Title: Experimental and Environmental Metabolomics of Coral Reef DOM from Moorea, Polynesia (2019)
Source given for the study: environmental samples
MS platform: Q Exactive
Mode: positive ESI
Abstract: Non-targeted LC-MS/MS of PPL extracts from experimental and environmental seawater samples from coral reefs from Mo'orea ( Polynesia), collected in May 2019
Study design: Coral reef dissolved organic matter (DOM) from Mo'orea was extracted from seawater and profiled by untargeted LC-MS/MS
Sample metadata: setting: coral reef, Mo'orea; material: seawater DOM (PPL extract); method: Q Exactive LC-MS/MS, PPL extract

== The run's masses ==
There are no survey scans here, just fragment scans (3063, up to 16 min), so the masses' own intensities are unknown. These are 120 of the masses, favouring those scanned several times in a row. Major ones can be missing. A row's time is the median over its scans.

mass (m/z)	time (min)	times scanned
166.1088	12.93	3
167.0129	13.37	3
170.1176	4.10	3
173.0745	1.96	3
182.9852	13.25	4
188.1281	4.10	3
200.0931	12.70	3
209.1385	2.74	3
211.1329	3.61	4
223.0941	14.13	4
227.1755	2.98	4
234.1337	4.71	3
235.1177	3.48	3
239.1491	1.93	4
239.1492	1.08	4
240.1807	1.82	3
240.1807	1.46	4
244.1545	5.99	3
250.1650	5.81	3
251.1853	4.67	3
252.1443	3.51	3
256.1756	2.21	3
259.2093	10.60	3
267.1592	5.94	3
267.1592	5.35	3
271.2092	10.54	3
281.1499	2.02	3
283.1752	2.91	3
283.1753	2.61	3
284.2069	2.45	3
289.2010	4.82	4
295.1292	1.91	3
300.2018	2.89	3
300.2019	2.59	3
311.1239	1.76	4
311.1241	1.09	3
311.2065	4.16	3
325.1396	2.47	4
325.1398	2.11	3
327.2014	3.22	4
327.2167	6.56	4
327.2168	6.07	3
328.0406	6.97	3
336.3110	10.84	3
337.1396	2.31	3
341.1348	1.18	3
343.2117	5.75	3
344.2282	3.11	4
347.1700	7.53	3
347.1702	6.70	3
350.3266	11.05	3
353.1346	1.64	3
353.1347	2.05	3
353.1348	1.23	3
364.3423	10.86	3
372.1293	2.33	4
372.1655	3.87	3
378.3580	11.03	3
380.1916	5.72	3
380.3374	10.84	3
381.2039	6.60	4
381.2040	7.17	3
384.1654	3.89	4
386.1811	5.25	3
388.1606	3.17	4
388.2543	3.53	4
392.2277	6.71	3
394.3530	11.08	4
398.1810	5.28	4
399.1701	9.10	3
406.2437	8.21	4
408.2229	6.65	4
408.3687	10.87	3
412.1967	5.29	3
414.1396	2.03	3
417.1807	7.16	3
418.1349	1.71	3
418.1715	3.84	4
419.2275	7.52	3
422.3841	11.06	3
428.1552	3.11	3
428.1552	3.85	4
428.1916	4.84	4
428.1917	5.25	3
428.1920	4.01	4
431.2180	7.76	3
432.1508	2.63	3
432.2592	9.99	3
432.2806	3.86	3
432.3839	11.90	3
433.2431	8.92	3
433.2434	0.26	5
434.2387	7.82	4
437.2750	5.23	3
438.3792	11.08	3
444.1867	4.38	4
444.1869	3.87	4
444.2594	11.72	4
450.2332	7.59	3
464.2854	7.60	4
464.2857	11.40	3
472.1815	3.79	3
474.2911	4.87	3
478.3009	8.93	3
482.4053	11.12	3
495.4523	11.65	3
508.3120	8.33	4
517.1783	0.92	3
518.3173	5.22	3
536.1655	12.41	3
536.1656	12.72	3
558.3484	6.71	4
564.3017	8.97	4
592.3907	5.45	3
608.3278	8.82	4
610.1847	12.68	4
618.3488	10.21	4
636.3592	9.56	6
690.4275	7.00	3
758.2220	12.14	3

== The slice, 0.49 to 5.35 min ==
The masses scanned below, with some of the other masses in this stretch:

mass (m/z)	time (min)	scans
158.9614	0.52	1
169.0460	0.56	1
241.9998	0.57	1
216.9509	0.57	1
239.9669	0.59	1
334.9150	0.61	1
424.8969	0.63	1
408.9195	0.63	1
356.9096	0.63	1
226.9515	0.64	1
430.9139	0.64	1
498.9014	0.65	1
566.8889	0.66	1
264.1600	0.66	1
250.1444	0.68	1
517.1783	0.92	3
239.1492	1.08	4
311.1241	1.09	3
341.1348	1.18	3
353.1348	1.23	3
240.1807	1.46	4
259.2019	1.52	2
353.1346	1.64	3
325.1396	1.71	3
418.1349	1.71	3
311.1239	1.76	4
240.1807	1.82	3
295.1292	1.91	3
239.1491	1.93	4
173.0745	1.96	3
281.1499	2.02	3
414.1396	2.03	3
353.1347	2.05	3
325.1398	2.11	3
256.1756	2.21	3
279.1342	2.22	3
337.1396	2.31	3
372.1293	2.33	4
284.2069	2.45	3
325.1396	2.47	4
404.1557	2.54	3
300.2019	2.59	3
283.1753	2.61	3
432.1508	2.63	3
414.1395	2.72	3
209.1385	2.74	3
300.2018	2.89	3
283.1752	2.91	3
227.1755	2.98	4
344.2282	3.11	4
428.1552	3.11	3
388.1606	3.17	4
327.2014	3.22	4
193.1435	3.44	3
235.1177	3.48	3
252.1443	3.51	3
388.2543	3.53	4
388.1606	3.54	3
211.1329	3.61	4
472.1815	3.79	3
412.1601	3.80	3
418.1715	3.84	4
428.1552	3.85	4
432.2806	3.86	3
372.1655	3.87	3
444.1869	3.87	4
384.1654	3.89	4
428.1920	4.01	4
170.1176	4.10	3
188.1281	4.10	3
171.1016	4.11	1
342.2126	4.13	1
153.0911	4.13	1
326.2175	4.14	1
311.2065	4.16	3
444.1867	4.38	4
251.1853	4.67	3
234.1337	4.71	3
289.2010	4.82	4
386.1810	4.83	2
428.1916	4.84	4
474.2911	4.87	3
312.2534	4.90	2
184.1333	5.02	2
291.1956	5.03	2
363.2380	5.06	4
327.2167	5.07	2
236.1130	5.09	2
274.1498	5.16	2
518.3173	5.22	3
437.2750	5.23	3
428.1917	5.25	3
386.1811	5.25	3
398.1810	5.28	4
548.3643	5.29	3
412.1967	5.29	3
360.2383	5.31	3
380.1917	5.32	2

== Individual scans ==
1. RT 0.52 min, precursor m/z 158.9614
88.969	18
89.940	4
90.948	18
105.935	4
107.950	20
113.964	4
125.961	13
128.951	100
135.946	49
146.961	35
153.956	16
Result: Likely salt cluster ion. Confidence 0.80.

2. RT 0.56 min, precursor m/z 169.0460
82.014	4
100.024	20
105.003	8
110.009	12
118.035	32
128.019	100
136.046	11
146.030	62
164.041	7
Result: Reads as magnesium adduct ion (MgC5H9N2O3+). Confidence 0.93.

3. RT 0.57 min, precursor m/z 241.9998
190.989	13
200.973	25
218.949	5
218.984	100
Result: Likely inorganic or metal-containing ion. Confidence 0.80.

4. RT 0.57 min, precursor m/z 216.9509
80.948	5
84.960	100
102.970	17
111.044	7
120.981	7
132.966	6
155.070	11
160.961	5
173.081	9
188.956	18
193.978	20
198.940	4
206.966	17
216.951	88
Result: Likely inorganic or metal-containing ion. Confidence 0.80.

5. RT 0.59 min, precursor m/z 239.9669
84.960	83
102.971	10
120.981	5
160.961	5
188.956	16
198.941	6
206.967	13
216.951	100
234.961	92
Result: Likely inorganic or metal-containing ion. Confidence 0.80.

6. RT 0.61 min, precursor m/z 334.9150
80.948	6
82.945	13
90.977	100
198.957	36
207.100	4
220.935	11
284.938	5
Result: Likely inorganic or metal-containing ion. Confidence 0.80.

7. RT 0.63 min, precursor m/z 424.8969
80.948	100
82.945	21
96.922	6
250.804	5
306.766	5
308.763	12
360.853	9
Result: Likely inorganic or metal-containing ion. Confidence 0.80.

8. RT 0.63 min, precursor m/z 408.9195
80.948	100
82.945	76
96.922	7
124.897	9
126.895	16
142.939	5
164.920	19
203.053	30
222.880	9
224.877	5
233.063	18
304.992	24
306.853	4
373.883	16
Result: Likely inorganic or metal-containing ion. Confidence 0.80.

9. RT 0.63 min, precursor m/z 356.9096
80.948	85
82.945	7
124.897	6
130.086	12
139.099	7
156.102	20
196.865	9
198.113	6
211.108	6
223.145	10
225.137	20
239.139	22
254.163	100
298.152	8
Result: Likely inorganic or metal-containing ion. A better scan would help confirm this. Confidence 0.78.

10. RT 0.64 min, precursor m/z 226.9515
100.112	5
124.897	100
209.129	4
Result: Likely salt cluster ion. A better scan would help confirm this. Confidence 0.95.

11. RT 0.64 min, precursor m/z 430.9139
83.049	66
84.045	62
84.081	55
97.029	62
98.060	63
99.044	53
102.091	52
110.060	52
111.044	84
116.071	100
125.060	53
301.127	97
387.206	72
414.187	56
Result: Likely salt cluster ion. A better scan would help confirm this. Confidence 0.78.

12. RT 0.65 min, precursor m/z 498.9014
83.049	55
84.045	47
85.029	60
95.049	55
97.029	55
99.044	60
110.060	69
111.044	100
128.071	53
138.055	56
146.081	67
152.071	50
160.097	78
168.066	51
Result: Likely salt cluster ion. A better scan would help confirm this. Confidence 0.78.

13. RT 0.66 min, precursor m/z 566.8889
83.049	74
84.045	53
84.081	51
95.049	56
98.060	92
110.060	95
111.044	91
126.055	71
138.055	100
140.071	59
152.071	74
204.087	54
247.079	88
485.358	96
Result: Likely salt cluster ion. A better scan would help confirm this. Confidence 0.78.

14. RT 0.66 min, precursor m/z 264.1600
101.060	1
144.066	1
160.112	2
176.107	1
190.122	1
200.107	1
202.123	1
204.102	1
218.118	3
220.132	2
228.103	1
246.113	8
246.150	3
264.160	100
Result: Ion formula C15H22NO3+; adduct and structure open. Confidence 0.95.
Assigned peaks:
  101.060: C5H9O2+ (loss of C10H13NO)
  144.066: C6H10NO3+ (loss of C9H12)
  160.112: C11H14N+ (loss of C4H8O3)
  176.107: C11H14NO+ (loss of C4H8O2)
  190.122: C12H16NO+ (loss of C3H6O2)
  200.107: C13H14NO+
  202.123: C13H16NO+ (loss of C2H6O2)
  204.102: C12H14NO2+ (loss of C3H8O)
  218.118: C13H16NO2+ (loss of C2H6O)
  246.150: C15H20NO2+ (loss of H2O)
  264.160: precursor

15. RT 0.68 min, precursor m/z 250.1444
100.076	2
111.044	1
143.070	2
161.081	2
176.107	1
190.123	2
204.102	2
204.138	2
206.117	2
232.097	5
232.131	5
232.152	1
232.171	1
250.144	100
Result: Ion formula C14H20NO3+; adduct and structure open. Confidence 1.00.
Assigned peaks:
  100.076: C5H10NO+ (loss of C9H10O2)
  111.044: C6H7O2+ (loss of C8H13NO)
  143.070: C7H11O3+ (loss of C7H9N)
  176.107: C11H14NO+ (loss of C3H6O2)
  190.123: C12H16NO+ (loss of C2H4O2)
  204.102: C12H14NO2+ (loss of C2H6O)
  204.138: C13H18NO+ (loss of CH2O2)
  206.117: C12H16NO2+ (loss of C2H4O)
  250.144: precursor

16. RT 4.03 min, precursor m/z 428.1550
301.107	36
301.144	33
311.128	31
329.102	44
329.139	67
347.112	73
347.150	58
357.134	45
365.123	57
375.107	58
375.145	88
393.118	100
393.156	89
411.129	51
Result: Ion formula C19H26NO10+; adduct and structure open. Confidence 0.99.
Assigned peaks:
  301.107: C17H17O5+
  301.144: C18H21O4+ (loss of CH5NO6)
  329.102: C18H17O6+
  347.112: C18H19O7+
  365.123: C18H21O8+ (loss of CH5NO2)
  375.107: C19H19O8+ (loss of 2 H2O + NH3)
  393.118: C19H21O9+ (loss of H2O + NH3)
  411.129: C19H23O10+ (loss of NH3)

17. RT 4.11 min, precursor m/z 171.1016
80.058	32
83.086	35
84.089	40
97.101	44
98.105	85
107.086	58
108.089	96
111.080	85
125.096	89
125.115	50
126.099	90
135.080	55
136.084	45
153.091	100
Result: C9H15O3+; most likely C9H14O3 as [M+H]+. No structure assigned. Confidence 0.93.
Assigned peaks:
  83.086: C6H11+ (loss of C3H4O3)
  97.101: C7H13+ (loss of C2H2O3)
  107.086: C8H11+ (loss of CH2O2 + H2O)
  111.080: C7H11O+ (loss of C2H4O2)
  125.096: C8H13O+ (loss of CH2O2)
  135.080: C9H11O+ (loss of 2 H2O)
  153.091: C9H13O2+ (loss of H2O)

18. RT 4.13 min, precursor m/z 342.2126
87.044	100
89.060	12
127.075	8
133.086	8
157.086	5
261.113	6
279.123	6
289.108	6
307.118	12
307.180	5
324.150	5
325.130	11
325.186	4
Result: C14H32NO8+; most likely C14H28O8 as [M+NH4]+. No structure assigned. Confidence 0.97.
Assigned peaks:
  87.044: C4H7O2+
  89.060: C4H9O2+
  127.075: C7H11O2+
  133.086: C6H13O3+
  157.086: C8H13O3+
  325.186: C14H29O8+ (loss of NH3)

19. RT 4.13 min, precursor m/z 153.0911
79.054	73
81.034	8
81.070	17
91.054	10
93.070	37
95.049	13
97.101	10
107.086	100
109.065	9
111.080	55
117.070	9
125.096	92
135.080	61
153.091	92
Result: Appears at about the same time as scan 17, and together they fit one molecule, C9H14O3, as [M+H]+ there and [M+H-H2O]+ here. That would make the ion C9H13O2+.
Assigned peaks:
  79.054: C6H7+ (loss of C3H6O2)
  81.034: C5H5O+ (loss of C4H8O)
  81.070: C6H9+ (loss of C3H4O2)
  91.054: C7H7+ (loss of C2H6O2)
  93.070: C7H9+ (loss of C2H4O2)
  95.049: C6H7O+ (loss of C3H6O)
  97.101: C7H13+ (loss of C2O2)
  107.086: C8H11+ (loss of CH2O2)
  109.065: C7H9O+ (loss of C2H4O)
  111.080: C7H11O+ (loss of C2H2O)
  117.070: C9H9+ (loss of 2 H2O)
  125.096: C8H13O+ (loss of CO)
  135.080: C9H11O+ (loss of H2O)
  153.091: precursor

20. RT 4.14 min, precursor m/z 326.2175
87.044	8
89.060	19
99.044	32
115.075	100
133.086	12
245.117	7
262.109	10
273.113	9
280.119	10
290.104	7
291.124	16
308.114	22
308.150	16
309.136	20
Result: C14H32NO7+; most likely C14H28O7 as [M+NH4]+. No structure assigned. Confidence 0.94.
Assigned peaks:
  87.044: C4H7O2+
  89.060: C4H9O2+
  99.044: C5H7O2+
  115.075: C6H11O2+
  133.086: C6H13O3+ (loss of C8H19NO4)
Ranked candidates for C14H28O7 [M+NH4]+:
  0.13 C=COCCOCCOCCOCCOCCOCCO
  0.03 21-Crown-7, C1COCCOCCOCCOCCOCCOCCO1
  0.84 something else

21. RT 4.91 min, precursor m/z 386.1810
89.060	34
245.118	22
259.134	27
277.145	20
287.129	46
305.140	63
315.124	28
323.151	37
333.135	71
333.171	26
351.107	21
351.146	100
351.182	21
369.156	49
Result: C18H28NO8+; most likely C18H24O8 as [M+NH4]+. No structure assigned.

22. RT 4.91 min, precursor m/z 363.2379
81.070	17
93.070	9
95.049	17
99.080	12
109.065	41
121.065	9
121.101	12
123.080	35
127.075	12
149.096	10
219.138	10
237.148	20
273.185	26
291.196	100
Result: C18H35O7+; most likely C18H34O7 as [M+H]+. No structure assigned. Confidence 0.83.
Assigned peaks:
  81.070: C6H9+
  93.070: C7H9+
  95.049: C6H7O+
  99.080: C6H11O+
  109.065: C7H9O+
  121.065: C8H9O+
  121.101: C9H13+
  123.080: C8H11O+
  127.075: C7H11O2+
  149.096: C10H13O+
  273.185: C18H25O2+
  291.196: C18H27O3+

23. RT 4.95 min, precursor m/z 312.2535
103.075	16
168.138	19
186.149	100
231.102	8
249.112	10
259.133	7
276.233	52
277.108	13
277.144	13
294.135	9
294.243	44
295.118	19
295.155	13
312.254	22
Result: C18H34NO3+; most likely C18H33NO3 as [M+H]+. No structure assigned. Confidence 0.77.
Assigned peaks:
  103.075: C5H11O2+
  168.138: C10H18NO+ (loss of C8H16O2)
  186.149: C10H20NO2+ (loss of C8H14O)
  276.233: C18H30NO+ (loss of 2 H2O)
  294.243: C18H32NO2+ (loss of H2O)
  312.254: precursor

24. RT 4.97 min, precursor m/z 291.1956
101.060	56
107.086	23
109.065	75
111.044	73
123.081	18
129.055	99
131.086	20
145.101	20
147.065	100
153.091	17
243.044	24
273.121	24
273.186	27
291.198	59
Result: Precursor loses H2O to 273.186. Low-mass fragments fit 153.091 C9H13O2+, 145.101 C11H13+, 131.086 C10H11+, 123.081 C8H11O+, 111.044 C6H7O2+, 109.065 C7H9O+, 107.086 C8H11+, 101.060 C5H9O2+.

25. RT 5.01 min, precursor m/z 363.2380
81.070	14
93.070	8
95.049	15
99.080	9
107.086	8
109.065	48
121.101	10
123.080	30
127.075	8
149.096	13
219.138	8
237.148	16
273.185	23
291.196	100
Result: C18H35O7+; most likely C18H34O7 as [M+H]+. No structure assigned. Confidence 0.83.
Assigned peaks:
  81.070: C6H9+
  93.070: C7H9+
  95.049: C6H7O+
  99.080: C6H11O+
  107.086: C8H11+
  109.065: C7H9O+
  121.101: C9H13+
  123.080: C8H11O+
  127.075: C7H11O2+
  149.096: C10H13O+
  273.185: C18H25O2+
  291.196: C18H27O3+

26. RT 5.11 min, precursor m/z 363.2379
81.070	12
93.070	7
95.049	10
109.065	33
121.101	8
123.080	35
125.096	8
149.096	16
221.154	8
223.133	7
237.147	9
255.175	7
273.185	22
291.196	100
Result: C18H35O7+; most likely C18H34O7 as [M+H]+. No structure assigned. Confidence 0.83.
Assigned peaks:
  81.070: C6H9+
  93.070: C7H9+
  95.049: C6H7O+
  109.065: C7H9O+
  121.101: C9H13+
  123.080: C8H11O+
  125.096: C8H13O+
  149.096: C10H13O+
  273.185: C18H25O2+
  291.196: C18H27O3+

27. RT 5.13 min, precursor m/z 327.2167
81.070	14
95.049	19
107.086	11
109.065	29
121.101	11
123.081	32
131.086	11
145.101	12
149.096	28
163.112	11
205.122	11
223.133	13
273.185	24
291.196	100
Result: C18H31O5+; most likely C18H30O5 as [M+H]+. No structure assigned. Confidence 0.84.
Assigned peaks:
  81.070: C6H9+
  95.049: C6H7O+
  107.086: C8H11+
  109.065: C7H9O+
  121.101: C9H13+
  123.081: C8H11O+
  131.086: C10H11+
  145.101: C11H13+
  149.096: C10H13O+ (loss of C8H18O4)
  163.112: C11H15O+ (loss of C7H16O4)
  223.133: C13H19O3+ (loss of C5H12O2)
  273.185: C18H25O2+ (loss of 3 H2O)
  291.196: C18H27O3+ (loss of 2 H2O)

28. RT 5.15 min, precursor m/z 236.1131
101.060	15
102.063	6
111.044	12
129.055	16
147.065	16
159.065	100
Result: Tentatively triacetin, CC(=O)OCC(COC(C)=O)OC(C)=O (C9H14O6, [M+NH4]+). Confidence 0.67.
Assigned peaks:
  101.060: C5H9O2+ (loss of C4H9NO4)
  111.044: C6H7O2+
  147.065: C6H11O4+ (loss of C3H7NO2)
  159.065: C7H11O4+ (loss of C2H7NO2)
Ranked candidates for C9H14O6 [M+NH4]+:
  0.67 triacetin, CC(=O)OCC(COC(C)=O)OC(C)=O
  0.04 1,1-diacetyloxypropan-2-yl acetate, CC(=O)OC(C)C(OC(C)=O)OC(C)=O
  0.29 something else

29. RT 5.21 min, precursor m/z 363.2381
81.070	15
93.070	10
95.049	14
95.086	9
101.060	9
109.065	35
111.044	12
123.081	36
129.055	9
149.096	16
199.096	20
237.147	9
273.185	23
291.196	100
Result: C18H35O7+; most likely C18H34O7 as [M+H]+. No structure assigned. Confidence 0.81.
Assigned peaks:
  81.070: C6H9+
  93.070: C7H9+
  95.049: C6H7O+
  95.086: C7H11+
  101.060: C5H9O2+
  109.065: C7H9O+
  111.044: C6H7O2+
  123.081: C8H11O+
  149.096: C10H13O+
  199.096: C10H15O4+
  273.185: C18H25O2+
  291.196: C18H27O3+

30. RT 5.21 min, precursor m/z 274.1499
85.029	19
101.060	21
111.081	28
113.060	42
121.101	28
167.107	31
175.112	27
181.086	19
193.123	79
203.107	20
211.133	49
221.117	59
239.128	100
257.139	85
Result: Unknown.

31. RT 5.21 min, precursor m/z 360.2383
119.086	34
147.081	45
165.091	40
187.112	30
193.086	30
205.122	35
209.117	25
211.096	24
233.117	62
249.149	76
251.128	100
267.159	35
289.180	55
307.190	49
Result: C18H34NO6+; most likely C18H30O6 as [M+NH4]+. No structure assigned. Confidence 0.91.
Assigned peaks:
  119.086: C9H11+
  147.081: C10H11O+
  165.091: C10H13O2+
  187.112: C13H15O+
  193.086: C11H13O3+
  249.149: C15H21O3+
  267.159: C15H23O4+
  289.180: C18H25O3+
  307.190: C18H27O4+ (loss of 2 H2O + NH3)

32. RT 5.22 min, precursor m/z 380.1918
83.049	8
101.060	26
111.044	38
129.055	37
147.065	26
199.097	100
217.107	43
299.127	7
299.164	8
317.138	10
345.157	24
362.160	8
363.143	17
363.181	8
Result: Ion formula probably C16H30NO9+. Confidence 0.59.
Assigned peaks:
  83.049: C5H7O+
  101.060: C5H9O2+
  111.044: C6H7O2+
  147.065: C6H11O4+
  199.097: C10H15O4+ (loss of C6H15NO5)
  217.107: C10H17O5+ (loss of C6H13NO4)

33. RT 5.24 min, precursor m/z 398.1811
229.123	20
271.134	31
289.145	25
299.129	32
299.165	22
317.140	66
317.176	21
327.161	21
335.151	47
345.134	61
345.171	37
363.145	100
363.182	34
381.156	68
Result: C19H28NO8+; most likely C19H24O8 as [M+NH4]+. No structure assigned.

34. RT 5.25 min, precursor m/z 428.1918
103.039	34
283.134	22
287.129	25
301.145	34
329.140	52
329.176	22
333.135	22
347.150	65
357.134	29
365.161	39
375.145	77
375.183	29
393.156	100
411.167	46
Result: C20H30NO9+; most likely C20H26O9 as [M+NH4]+. No structure assigned.

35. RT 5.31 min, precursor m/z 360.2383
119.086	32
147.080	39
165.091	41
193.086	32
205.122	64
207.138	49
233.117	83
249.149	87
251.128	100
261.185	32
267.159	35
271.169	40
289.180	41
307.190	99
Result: C18H34NO6+; most likely C18H30O6 as [M+NH4]+. No structure assigned. Confidence 0.92.
Assigned peaks:
  119.086: C9H11+
  147.080: C10H11O+
  165.091: C10H13O2+
  193.086: C11H13O3+
  249.149: C15H21O3+
  261.185: C17H25O2+
  267.159: C15H23O4+
  271.169: C18H23O2+
  289.180: C18H25O3+
  307.190: C18H27O4+ (loss of 2 H2O + NH3)

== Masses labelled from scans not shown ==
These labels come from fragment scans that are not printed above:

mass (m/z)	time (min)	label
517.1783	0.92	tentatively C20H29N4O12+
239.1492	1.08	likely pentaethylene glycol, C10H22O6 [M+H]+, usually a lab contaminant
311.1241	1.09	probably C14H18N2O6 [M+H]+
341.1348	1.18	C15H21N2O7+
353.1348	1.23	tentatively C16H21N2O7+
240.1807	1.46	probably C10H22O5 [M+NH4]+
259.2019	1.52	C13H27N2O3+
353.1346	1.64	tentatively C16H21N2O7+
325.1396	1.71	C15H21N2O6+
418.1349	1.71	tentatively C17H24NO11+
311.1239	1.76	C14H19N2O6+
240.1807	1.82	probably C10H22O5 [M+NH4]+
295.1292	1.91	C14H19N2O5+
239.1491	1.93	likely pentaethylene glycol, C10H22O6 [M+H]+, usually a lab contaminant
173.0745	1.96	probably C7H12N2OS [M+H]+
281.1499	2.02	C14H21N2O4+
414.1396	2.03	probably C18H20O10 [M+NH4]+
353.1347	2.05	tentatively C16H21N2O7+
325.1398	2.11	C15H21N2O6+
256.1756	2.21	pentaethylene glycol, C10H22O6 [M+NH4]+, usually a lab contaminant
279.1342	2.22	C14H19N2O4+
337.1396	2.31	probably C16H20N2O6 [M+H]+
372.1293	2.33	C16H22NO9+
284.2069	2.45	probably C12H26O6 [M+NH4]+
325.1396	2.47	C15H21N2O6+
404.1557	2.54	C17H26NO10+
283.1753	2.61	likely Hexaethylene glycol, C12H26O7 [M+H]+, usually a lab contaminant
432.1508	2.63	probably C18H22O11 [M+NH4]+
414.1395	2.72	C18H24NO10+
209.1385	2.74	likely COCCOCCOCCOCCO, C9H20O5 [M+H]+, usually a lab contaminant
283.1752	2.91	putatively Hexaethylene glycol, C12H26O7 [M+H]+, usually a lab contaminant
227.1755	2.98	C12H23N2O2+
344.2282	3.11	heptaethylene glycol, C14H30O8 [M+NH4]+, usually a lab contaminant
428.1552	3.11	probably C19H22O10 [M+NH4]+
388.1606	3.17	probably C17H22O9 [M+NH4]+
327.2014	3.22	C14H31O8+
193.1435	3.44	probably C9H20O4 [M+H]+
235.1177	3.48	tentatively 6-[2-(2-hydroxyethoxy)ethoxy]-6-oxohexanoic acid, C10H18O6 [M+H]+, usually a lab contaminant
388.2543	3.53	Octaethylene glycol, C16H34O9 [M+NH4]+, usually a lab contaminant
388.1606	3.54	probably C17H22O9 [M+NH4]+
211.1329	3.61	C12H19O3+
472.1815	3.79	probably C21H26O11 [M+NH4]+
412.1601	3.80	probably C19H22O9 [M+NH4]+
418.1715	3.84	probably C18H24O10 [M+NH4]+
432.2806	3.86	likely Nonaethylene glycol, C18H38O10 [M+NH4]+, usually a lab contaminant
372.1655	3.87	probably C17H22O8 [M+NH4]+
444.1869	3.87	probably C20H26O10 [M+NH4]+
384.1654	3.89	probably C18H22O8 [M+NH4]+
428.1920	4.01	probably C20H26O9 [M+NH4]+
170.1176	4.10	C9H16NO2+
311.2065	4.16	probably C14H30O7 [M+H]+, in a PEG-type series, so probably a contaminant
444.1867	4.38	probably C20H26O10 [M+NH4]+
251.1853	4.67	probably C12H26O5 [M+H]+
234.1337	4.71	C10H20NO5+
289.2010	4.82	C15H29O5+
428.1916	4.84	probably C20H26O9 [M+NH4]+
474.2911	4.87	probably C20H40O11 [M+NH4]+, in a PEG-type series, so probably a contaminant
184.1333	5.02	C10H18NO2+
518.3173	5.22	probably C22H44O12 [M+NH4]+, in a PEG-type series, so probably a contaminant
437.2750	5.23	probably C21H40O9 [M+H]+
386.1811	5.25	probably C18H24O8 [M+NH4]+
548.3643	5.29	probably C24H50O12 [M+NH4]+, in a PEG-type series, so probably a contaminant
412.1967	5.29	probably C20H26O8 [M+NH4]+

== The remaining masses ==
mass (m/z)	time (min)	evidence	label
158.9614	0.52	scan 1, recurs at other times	probably a salt cluster ion (perhaps background, or a peak's tail)
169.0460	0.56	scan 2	probably a magnesium adduct ion
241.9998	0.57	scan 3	probably an inorganic or metal-containing ion
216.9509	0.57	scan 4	probably an inorganic or metal-containing ion
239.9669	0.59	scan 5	probably an inorganic or metal-containing ion
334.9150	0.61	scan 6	probably an inorganic or metal-containing ion
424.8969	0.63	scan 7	probably an inorganic or metal-containing ion
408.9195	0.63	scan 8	probably an inorganic or metal-containing ion
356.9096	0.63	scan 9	probably an inorganic or metal-containing ion
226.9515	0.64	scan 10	probably a salt cluster ion
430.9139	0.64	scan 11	probably a salt cluster ion
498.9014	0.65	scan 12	probably a salt cluster ion
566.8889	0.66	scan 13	probably a salt cluster ion
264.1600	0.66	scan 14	C15H22NO3+
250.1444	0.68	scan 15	C14H20NO3+
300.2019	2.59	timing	probably [M+NH4]+ of the molecule that gives 283.1753 (likely Hexaethylene glycol), usually a lab contaminant
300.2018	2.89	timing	probably [M+NH4]+ of the molecule that gives 283.1752 (putatively Hexaethylene glycol), usually a lab contaminant
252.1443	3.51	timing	probably [M+NH4]+ of the molecule that gives 235.1177 (C10H18O6), usually a lab contaminant
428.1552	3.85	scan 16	C19H26NO10+
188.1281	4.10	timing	probably [M+NH4]+ of the molecule that gives 171.1016 (C9H14O3)
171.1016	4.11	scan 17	probably C9H14O3 [M+H]+
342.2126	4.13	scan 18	probably C14H28O8 [M+NH4]+, in a PEG-type series, so probably a contaminant
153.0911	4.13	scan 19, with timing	probably [M+H-H2O]+ of the molecule that gives 171.1016 (C9H14O3)
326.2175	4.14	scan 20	probably C14H28O7 [M+NH4]+
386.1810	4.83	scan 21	probably C18H24O8 [M+NH4]+
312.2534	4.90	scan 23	probably C18H33NO3 [M+H]+
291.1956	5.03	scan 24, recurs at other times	unknown (perhaps background, or a peak's tail)
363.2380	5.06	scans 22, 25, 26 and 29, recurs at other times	probably C18H34O7 [M+H]+ (perhaps background, or a peak's tail)
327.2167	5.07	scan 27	probably C18H30O5 [M+H]+
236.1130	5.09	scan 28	tentatively triacetin, C9H14O6 [M+NH4]+
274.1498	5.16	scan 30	unknown
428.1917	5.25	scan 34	probably C20H26O9 [M+NH4]+
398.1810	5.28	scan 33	probably C19H24O8 [M+NH4]+
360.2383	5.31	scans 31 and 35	probably C18H30O6 [M+NH4]+
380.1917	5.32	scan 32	tentatively C16H30NO9+

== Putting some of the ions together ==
- At 2.61 min, 2 masses probably come from one molecule, likely Hexaethylene glycol (C12H26O7), usually a lab contaminant: 283.1753 [M+H]+ and 300.2019 [M+NH4]+.
- At 2.91 min, 2 masses probably come from one molecule, putatively Hexaethylene glycol (C12H26O7), usually a lab contaminant: 283.1752 [M+H]+ and 300.2018 [M+NH4]+.
- At 3.48 min, 2 masses probably come from one molecule, tentatively 6-[2-(2-hydroxyethoxy)ethoxy]-6-oxohexanoic acid (C10H18O6), usually a lab contaminant: 235.1177 [M+H]+ and 252.1443 [M+NH4]+.
- At 4.11 min, 3 masses probably come from one molecule, C9H14O3: 171.1016 [M+H]+, 188.1281 [M+NH4]+ and 153.0911 [M+H-H2O]+.